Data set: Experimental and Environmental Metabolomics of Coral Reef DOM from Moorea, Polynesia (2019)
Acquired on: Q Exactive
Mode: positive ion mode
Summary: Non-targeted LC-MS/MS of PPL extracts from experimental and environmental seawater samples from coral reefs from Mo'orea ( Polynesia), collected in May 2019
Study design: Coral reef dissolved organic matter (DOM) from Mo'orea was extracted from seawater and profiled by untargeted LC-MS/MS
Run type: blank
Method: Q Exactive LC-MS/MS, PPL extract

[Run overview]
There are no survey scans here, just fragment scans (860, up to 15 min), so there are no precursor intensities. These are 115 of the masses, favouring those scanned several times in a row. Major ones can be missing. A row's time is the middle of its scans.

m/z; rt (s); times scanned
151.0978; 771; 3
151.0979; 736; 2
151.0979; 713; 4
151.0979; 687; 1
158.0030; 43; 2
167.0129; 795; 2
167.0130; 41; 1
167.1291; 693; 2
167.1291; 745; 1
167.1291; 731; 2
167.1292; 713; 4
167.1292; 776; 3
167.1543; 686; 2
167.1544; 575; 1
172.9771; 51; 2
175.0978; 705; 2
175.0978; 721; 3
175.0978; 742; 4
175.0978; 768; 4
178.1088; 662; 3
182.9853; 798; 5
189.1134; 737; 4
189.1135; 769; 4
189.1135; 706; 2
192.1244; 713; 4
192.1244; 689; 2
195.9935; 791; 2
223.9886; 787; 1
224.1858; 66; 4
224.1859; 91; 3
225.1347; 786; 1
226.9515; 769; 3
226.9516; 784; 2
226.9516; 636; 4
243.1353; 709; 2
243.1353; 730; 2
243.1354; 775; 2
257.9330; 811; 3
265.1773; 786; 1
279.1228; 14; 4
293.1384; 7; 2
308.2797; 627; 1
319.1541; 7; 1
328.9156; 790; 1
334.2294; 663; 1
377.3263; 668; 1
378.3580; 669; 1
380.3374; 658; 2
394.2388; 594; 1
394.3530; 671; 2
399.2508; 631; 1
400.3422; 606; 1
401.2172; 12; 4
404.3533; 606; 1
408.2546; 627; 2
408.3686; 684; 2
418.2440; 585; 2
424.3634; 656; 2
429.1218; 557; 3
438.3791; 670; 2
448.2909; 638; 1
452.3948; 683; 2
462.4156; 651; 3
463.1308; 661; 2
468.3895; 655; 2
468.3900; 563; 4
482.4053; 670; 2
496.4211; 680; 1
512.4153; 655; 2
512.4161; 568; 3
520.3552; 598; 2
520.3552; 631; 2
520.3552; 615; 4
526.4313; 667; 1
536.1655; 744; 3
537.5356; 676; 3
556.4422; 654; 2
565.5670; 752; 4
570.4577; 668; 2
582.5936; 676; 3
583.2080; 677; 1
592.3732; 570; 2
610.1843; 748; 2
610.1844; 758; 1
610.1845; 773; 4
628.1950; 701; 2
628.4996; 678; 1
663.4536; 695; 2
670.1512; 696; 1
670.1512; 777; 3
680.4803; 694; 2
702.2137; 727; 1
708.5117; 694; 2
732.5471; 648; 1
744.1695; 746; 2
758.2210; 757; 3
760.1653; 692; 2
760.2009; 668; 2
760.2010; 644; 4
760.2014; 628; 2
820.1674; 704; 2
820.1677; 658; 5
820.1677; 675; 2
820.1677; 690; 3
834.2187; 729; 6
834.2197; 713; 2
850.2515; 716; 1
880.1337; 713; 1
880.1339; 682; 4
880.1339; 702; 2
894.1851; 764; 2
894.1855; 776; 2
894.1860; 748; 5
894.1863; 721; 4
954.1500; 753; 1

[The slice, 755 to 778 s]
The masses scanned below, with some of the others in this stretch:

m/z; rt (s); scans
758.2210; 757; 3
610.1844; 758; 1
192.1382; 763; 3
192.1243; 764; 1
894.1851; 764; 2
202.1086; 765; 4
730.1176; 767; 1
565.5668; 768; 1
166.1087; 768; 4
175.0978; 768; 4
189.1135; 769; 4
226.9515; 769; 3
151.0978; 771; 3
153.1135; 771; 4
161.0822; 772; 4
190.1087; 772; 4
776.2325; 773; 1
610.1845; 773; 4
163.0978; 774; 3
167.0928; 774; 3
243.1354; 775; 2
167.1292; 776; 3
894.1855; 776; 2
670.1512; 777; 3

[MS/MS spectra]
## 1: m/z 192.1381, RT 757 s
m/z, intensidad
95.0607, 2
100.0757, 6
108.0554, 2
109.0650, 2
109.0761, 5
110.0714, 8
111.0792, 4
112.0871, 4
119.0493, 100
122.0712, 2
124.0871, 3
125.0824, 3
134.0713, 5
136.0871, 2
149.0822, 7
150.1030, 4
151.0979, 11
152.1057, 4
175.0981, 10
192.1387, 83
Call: The ion is C12H18NO+. (p = 1.00).
Peak assignments:
- 192.1387 = C12H18NO+ (precursor)
- 119.0493 = C8H7O+ (loss of C4H11N)
- 100.0757 = C5H10NO+ (loss of C7H8)

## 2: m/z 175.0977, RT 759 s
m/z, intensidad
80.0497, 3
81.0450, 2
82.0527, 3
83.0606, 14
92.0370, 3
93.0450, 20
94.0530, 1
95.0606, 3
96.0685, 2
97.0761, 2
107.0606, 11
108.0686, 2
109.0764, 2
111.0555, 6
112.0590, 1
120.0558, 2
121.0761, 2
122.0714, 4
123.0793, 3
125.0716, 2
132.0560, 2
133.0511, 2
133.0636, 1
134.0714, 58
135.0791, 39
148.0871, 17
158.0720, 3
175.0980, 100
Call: The ion is C9H11N4+. (p = 0.97).
Peak assignments:
- 175.0980 = C9H11N4+ (precursor)
- 158.0720 = C9H8N3+ (loss of NH3)
- 148.0871 = C8H10N3+ (loss of HCN)
- 135.0791 = C7H9N3+•
- 134.0714 = C7H8N3+ (loss of C2H3N)
- 122.0714 = C6H8N3+ (loss of C3H3N)
- 121.0761 = C7H9N2+ (loss of C2H2N2)
- 107.0606 = C6H7N2+ (loss of C3H4N2)
- 95.0606 = C5H7N2+ (loss of C4H4N2)
- 93.0450 = C5H5N2+ (loss of C4H6N2)
- 83.0606 = C4H7N2+ (loss of C5H4N2)
- 80.0497 = C5H6N+ (loss of C4H5N3)

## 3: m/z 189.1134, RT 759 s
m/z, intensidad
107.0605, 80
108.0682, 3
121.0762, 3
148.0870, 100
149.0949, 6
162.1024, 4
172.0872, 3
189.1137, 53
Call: The ion is C10H13N4+. (p = 0.99).
Peak assignments:
- 189.1137 = C10H13N4+ (precursor)
- 148.0870 = C8H10N3+ (loss of C2H3N)
- 107.0605 = C6H7N2+ (loss of C4H6N2)

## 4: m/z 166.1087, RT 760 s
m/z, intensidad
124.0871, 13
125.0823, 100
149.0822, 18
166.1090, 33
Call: The ion is C7H12N5+. (p = 1.00).
Peak assignments:
- 166.1090 = C7H12N5+ (precursor)
- 149.0822 = C7H9N4+ (loss of NH3)
- 125.0823 = C5H9N4+ (loss of C2H3N)
- 124.0871 = C6H10N3+ (loss of CH2N2)

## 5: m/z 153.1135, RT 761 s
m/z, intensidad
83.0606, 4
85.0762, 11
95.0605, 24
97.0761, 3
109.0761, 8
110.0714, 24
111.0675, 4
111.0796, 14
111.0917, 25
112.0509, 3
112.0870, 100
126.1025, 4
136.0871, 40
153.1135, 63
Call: The ion is C7H13N4+. (p = 1.00).
Peak assignments:
- 153.1135 = C7H13N4+ (precursor)
- 136.0871 = C7H10N3+ (loss of NH3)
- 112.0870 = C5H10N3+ (loss of C2H3N)
- 111.0917 = C6H11N2+ (loss of CH2N2)
- 110.0714 = C5H8N3+ (loss of C2H5N)
- 109.0761 = C6H9N2+ (loss of CH4N2)
- 95.0605 = C5H7N2+ (loss of C2H6N2)
- 85.0762 = C4H9N2+ (loss of C3H4N2)

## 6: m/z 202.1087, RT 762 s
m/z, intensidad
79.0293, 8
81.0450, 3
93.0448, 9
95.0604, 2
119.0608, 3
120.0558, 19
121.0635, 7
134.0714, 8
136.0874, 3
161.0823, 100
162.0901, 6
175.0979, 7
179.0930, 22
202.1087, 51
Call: The ion is C10H12N5+. (p = 0.99).
Peak assignments:
- 202.1087 = C10H12N5+ (precursor)
- 175.0979 = C9H11N4+ (loss of HCN)
- 161.0823 = C8H9N4+ (loss of C2H3N)
- 134.0714 = C7H8N3+ (loss of C3H4N2)
- 120.0558 = C6H6N3+ (loss of C4H6N2)
- 93.0448 = C5H5N2+ (loss of C5H7N3)
- 79.0293 = C4H3N2+ (loss of C6H9N3)

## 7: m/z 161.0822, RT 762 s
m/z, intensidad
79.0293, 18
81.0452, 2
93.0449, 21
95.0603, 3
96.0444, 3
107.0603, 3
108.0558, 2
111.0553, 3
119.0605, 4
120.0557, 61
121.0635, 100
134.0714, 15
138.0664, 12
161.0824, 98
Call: The ion is C8H9N4+. (p = 1.00).
Peak assignments:
- 161.0824 = C8H9N4+ (precursor)
- 134.0714 = C7H8N3+ (loss of HCN)
- 121.0635 = C6H7N3+•
- 120.0557 = C6H6N3+ (loss of C2H3N)
- 93.0449 = C5H5N2+ (loss of C3H4N2)
- 79.0293 = C4H3N2+ (loss of C4H6N2)

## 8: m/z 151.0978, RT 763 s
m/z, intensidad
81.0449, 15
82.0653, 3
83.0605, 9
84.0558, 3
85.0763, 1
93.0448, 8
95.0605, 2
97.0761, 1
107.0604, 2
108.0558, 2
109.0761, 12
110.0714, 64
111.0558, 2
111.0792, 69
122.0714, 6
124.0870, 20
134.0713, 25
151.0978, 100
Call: The ion is C7H11N4+. (p = 0.99).
Peak assignments:
- 151.0978 = C7H11N4+ (precursor)
- 134.0713 = C7H8N3+ (loss of NH3)
- 124.0870 = C6H10N3+ (loss of HCN)
- 122.0714 = C6H8N3+ (loss of CH3N)
- 110.0714 = C5H8N3+ (loss of C2H3N)
- 109.0761 = C6H9N2+ (loss of CH2N2)
- 93.0448 = C5H5N2+ (loss of C2H6N2)
- 84.0558 = C3H6N3+ (loss of C4H5N)
- 83.0605 = C4H7N2+ (loss of C3H4N2)
- 81.0449 = C4H5N2+ (loss of C3H6N2)

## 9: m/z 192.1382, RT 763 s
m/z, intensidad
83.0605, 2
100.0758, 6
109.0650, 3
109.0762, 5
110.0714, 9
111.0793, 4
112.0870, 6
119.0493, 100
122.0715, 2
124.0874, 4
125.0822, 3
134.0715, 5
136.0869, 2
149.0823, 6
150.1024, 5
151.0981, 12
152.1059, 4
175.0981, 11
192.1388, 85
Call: The ion is C12H18NO+. (p = 1.00).
Peak assignments:
- 192.1388 = C12H18NO+ (precursor)
- 119.0493 = C8H7O+ (loss of C4H11N)
- 100.0758 = C5H10NO+ (loss of C7H8)

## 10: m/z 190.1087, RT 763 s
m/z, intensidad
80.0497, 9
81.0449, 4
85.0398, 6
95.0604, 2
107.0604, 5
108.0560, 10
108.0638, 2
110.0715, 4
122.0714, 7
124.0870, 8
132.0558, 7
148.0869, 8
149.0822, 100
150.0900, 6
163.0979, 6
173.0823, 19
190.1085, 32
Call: The ion is C9H12N5+. (p = 0.99).
Peak assignments:
- 190.1085 = C9H12N5+ (precursor)
- 173.0823 = C9H9N4+ (loss of NH3)
- 163.0979 = C8H11N4+ (loss of HCN)
- 149.0822 = C7H9N4+ (loss of C2H3N)
- 148.0869 = C8H10N3+ (loss of CH2N2)
- 132.0558 = C7H6N3+ (loss of C2H6N2)
- 124.0870 = C6H10N3+ (loss of C3H2N2)
- 122.0714 = C6H8N3+ (loss of C3H4N2)
- 110.0715 = C5H8N3+ (loss of C4H4N2)
- 108.0560 = C5H6N3+ (loss of C4H6N2)
- 107.0604 = C6H7N2+ (loss of C3H5N3)
- 80.0497 = C5H6N+ (loss of C4H6N4)

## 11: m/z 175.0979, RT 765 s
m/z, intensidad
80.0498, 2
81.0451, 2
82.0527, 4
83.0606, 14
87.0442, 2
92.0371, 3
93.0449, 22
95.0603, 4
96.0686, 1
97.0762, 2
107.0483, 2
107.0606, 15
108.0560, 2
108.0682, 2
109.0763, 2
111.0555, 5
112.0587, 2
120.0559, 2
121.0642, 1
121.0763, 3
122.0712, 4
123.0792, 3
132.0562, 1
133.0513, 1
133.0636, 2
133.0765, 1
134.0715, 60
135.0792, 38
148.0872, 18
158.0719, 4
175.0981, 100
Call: The ion is C9H11N4+. (p = 0.97).
Peak assignments:
- 175.0981 = C9H11N4+ (precursor)
- 158.0719 = C9H8N3+ (loss of NH3)
- 148.0872 = C8H10N3+ (loss of HCN)
- 135.0792 = C7H9N3+•
- 134.0715 = C7H8N3+ (loss of C2H3N)
- 122.0712 = C6H8N3+ (loss of C3H3N)
- 121.0763 = C7H9N2+ (loss of C2H2N2)
- 107.0606 = C6H7N2+ (loss of C3H4N2)
- 95.0603 = C5H7N2+ (loss of C4H4N2)
- 93.0449 = C5H5N2+ (loss of C4H6N2)
- 83.0606 = C4H7N2+ (loss of C5H4N2)

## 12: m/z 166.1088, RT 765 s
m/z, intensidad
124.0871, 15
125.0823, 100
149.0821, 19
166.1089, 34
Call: The ion is C7H12N5+. (p = 1.00).
Peak assignments:
- 166.1089 = C7H12N5+ (precursor)
- 149.0821 = C7H9N4+ (loss of NH3)
- 125.0823 = C5H9N4+ (loss of C2H3N)
- 124.0871 = C6H10N3+ (loss of CH2N2)

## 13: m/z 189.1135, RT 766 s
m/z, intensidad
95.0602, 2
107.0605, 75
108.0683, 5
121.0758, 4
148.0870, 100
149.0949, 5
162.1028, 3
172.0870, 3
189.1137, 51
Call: The ion is C10H13N4+. (p = 0.99).
Peak assignments:
- 189.1137 = C10H13N4+ (precursor)
- 148.0870 = C8H10N3+ (loss of C2H3N)
- 107.0605 = C6H7N2+ (loss of C4H6N2)

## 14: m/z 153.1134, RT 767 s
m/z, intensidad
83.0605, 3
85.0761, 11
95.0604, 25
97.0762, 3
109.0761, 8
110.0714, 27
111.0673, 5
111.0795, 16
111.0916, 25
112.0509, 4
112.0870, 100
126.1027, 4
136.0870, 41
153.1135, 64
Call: The ion is C7H13N4+. (p = 1.00).
Peak assignments:
- 153.1135 = C7H13N4+ (precursor)
- 136.0870 = C7H10N3+ (loss of NH3)
- 112.0870 = C5H10N3+ (loss of C2H3N)
- 111.0916 = C6H11N2+ (loss of CH2N2)
- 111.0673 = C4H7N4+ (loss of C3H6)
- 110.0714 = C5H8N3+ (loss of C2H5N)
- 109.0761 = C6H9N2+ (loss of CH4N2)
- 95.0604 = C5H7N2+ (loss of C2H6N2)
- 85.0761 = C4H9N2+ (loss of C3H4N2)

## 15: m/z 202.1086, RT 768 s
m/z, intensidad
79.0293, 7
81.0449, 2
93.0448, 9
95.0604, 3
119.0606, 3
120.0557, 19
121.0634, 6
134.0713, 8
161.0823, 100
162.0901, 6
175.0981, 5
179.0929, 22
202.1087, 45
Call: The ion is C10H12N5+. (p = 0.99).
Peak assignments:
- 202.1087 = C10H12N5+ (precursor)
- 175.0981 = C9H11N4+ (loss of HCN)
- 161.0823 = C8H9N4+ (loss of C2H3N)
- 134.0713 = C7H8N3+ (loss of C3H4N2)
- 120.0557 = C6H6N3+ (loss of C4H6N2)
- 93.0448 = C5H5N2+ (loss of C5H7N3)
- 79.0293 = C4H3N2+ (loss of C6H9N3)

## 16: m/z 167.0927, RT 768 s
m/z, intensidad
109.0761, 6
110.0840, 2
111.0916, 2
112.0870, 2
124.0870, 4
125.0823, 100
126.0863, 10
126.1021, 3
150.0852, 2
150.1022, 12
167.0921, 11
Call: Likely formula C7H10N4O ([M+H]+, ion C7H11N4O+). (p = 0.94).
Peak assignments:
- 167.0921 = C7H11N4O+ (precursor)
- 125.0823 = C5H9N4+ (loss of C2H2O)
- 124.0870 = C6H10N3+ (loss of HNCO)
- 109.0761 = C6H9N2+ (loss of CH2N2O)
Ranked candidates for C7H10N4O [M+H]+:
- CC(=O)Nc1nc(C)nc(C)n1 (in silico) (0.06)
- CC(=O)Nc1nnc(C)c(C)n1 (in silico) (0.05)
- N-[6-(methylamino)pyrimidin-4-yl]acetamide, CNc1cc(NC(C)=O)ncn1 (0.04)
- not listed (0.85)

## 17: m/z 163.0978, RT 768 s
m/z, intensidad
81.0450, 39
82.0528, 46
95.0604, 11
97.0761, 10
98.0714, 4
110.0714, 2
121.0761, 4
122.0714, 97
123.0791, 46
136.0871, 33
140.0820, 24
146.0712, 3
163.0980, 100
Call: The ion is C8H11N4+. (p = 1.00).
Peak assignments:
- 163.0980 = C8H11N4+ (precursor)
- 136.0871 = C7H10N3+ (loss of HCN)
- 123.0791 = C6H9N3+•
- 122.0714 = C6H8N3+ (loss of C2H3N)
- 121.0761 = C7H9N2+ (loss of CH2N2)
- 97.0761 = C5H9N2+ (loss of C3H2N2)
- 95.0604 = C5H7N2+ (loss of C3H4N2)
- 81.0450 = C4H5N2+ (loss of C4H6N2)

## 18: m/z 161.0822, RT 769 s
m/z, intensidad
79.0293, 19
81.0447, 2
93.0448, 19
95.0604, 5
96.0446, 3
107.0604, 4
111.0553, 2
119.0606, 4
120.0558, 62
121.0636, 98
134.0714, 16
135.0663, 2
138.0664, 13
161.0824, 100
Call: The ion is C8H9N4+. (p = 1.00).
Peak assignments:
- 161.0824 = C8H9N4+ (precursor)
- 134.0714 = C7H8N3+ (loss of HCN)
- 121.0636 = C6H7N3+•
- 120.0558 = C6H6N3+ (loss of C2H3N)
- 119.0606 = C7H7N2+ (loss of CH2N2)
- 95.0604 = C5H7N2+ (loss of C3H2N2)
- 93.0448 = C5H5N2+ (loss of C3H4N2)
- 79.0293 = C4H3N2+ (loss of C4H6N2)

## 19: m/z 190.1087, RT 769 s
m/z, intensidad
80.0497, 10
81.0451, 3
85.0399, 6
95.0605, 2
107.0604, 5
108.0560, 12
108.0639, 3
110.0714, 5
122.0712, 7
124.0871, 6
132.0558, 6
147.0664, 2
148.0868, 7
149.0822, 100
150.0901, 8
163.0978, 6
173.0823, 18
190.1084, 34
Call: The ion is C9H12N5+. (p = 0.99).
Peak assignments:
- 190.1084 = C9H12N5+ (precursor)
- 173.0823 = C9H9N4+ (loss of NH3)
- 163.0978 = C8H11N4+ (loss of HCN)
- 149.0822 = C7H9N4+ (loss of C2H3N)
- 148.0868 = C8H10N3+ (loss of CH2N2)
- 132.0558 = C7H6N3+ (loss of C2H6N2)
- 124.0871 = C6H10N3+ (loss of C3H2N2)
- 122.0712 = C6H8N3+ (loss of C3H4N2)
- 110.0714 = C5H8N3+ (loss of C4H4N2)
- 108.0560 = C5H6N3+ (loss of C4H6N2)
- 107.0604 = C6H7N2+ (loss of C3H5N3)
- 80.0497 = C5H6N+ (loss of C4H6N4)

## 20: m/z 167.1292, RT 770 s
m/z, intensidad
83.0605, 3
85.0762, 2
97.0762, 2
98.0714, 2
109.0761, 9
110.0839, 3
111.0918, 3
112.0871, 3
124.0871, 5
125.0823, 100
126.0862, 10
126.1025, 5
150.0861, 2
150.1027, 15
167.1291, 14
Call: Likely formula C8H14N4 ([M+H]+, ion C8H15N4+). (p = 0.89).
Peak assignments:
- 167.1291 = C8H15N4+ (precursor)
- 150.1027 = C8H12N3+ (loss of NH3)
- 126.1025 = C6H12N3+ (loss of C2H3N)
- 125.0823 = C5H9N4+ (loss of C3H6)
- 124.0871 = C6H10N3+ (loss of C2H5N)
- 109.0761 = C6H9N2+ (loss of C2H6N2)

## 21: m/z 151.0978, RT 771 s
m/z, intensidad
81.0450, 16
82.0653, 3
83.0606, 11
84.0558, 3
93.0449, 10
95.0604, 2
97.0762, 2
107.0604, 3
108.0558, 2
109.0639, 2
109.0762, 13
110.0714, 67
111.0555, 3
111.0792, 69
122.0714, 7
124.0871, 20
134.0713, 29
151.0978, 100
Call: The ion is C7H11N4+. (p = 0.99).
Peak assignments:
- 151.0978 = C7H11N4+ (precursor)
- 134.0713 = C7H8N3+ (loss of NH3)
- 124.0871 = C6H10N3+ (loss of HCN)
- 122.0714 = C6H8N3+ (loss of CH3N)
- 110.0714 = C5H8N3+ (loss of C2H3N)
- 109.0762 = C6H9N2+ (loss of CH2N2)
- 93.0449 = C5H5N2+ (loss of C2H6N2)
- 84.0558 = C3H6N3+ (loss of C4H5N)
- 83.0606 = C4H7N2+ (loss of C3H4N2)
- 81.0450 = C4H5N2+ (loss of C3H6N2)

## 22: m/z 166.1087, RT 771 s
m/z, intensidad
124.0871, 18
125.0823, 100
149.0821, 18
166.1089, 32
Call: The ion is C7H12N5+. (p = 1.00).
Peak assignments:
- 166.1089 = C7H12N5+ (precursor)
- 149.0821 = C7H9N4+ (loss of NH3)
- 125.0823 = C5H9N4+ (loss of C2H3N)
- 124.0871 = C6H10N3+ (loss of CH2N2)

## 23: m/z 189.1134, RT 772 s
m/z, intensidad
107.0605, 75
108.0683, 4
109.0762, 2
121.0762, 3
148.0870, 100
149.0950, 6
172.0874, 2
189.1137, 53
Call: The ion is C10H13N4+. (p = 0.99).
Peak assignments:
- 189.1137 = C10H13N4+ (precursor)
- 148.0870 = C8H10N3+ (loss of C2H3N)
- 107.0605 = C6H7N2+ (loss of C4H6N2)

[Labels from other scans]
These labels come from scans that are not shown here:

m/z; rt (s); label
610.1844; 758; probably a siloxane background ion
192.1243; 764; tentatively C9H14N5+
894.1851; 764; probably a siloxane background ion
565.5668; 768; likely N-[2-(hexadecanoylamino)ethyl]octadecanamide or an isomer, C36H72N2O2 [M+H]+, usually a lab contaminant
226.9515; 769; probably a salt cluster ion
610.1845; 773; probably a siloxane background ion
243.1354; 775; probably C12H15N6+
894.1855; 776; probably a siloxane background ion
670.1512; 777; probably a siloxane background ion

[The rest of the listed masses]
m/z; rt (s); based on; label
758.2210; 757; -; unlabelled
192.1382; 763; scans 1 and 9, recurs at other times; C12H18NO+ (perhaps background, or a peak's tail)
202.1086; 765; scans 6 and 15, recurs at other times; C10H12N5+ (perhaps background, or a peak's tail)
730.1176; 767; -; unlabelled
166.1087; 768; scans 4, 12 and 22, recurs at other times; C7H12N5+ (perhaps background, or a peak's tail)
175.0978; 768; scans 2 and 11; C9H11N4+
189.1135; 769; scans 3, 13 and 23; C10H13N4+
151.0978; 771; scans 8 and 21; C7H11N4+
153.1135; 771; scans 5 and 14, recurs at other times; C7H13N4+ (perhaps background, or a peak's tail)
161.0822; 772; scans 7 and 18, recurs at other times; C8H9N4+ (perhaps background, or a peak's tail)
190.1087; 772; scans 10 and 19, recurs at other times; C9H12N5+ (perhaps background, or a peak's tail)
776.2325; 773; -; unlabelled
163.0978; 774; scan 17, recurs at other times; C8H11N4+ (perhaps background, or a peak's tail)
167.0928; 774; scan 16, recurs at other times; probably C7H10N4O [M+H]+ (perhaps background, or a peak's tail)
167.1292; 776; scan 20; probably C8H14N4 [M+H]+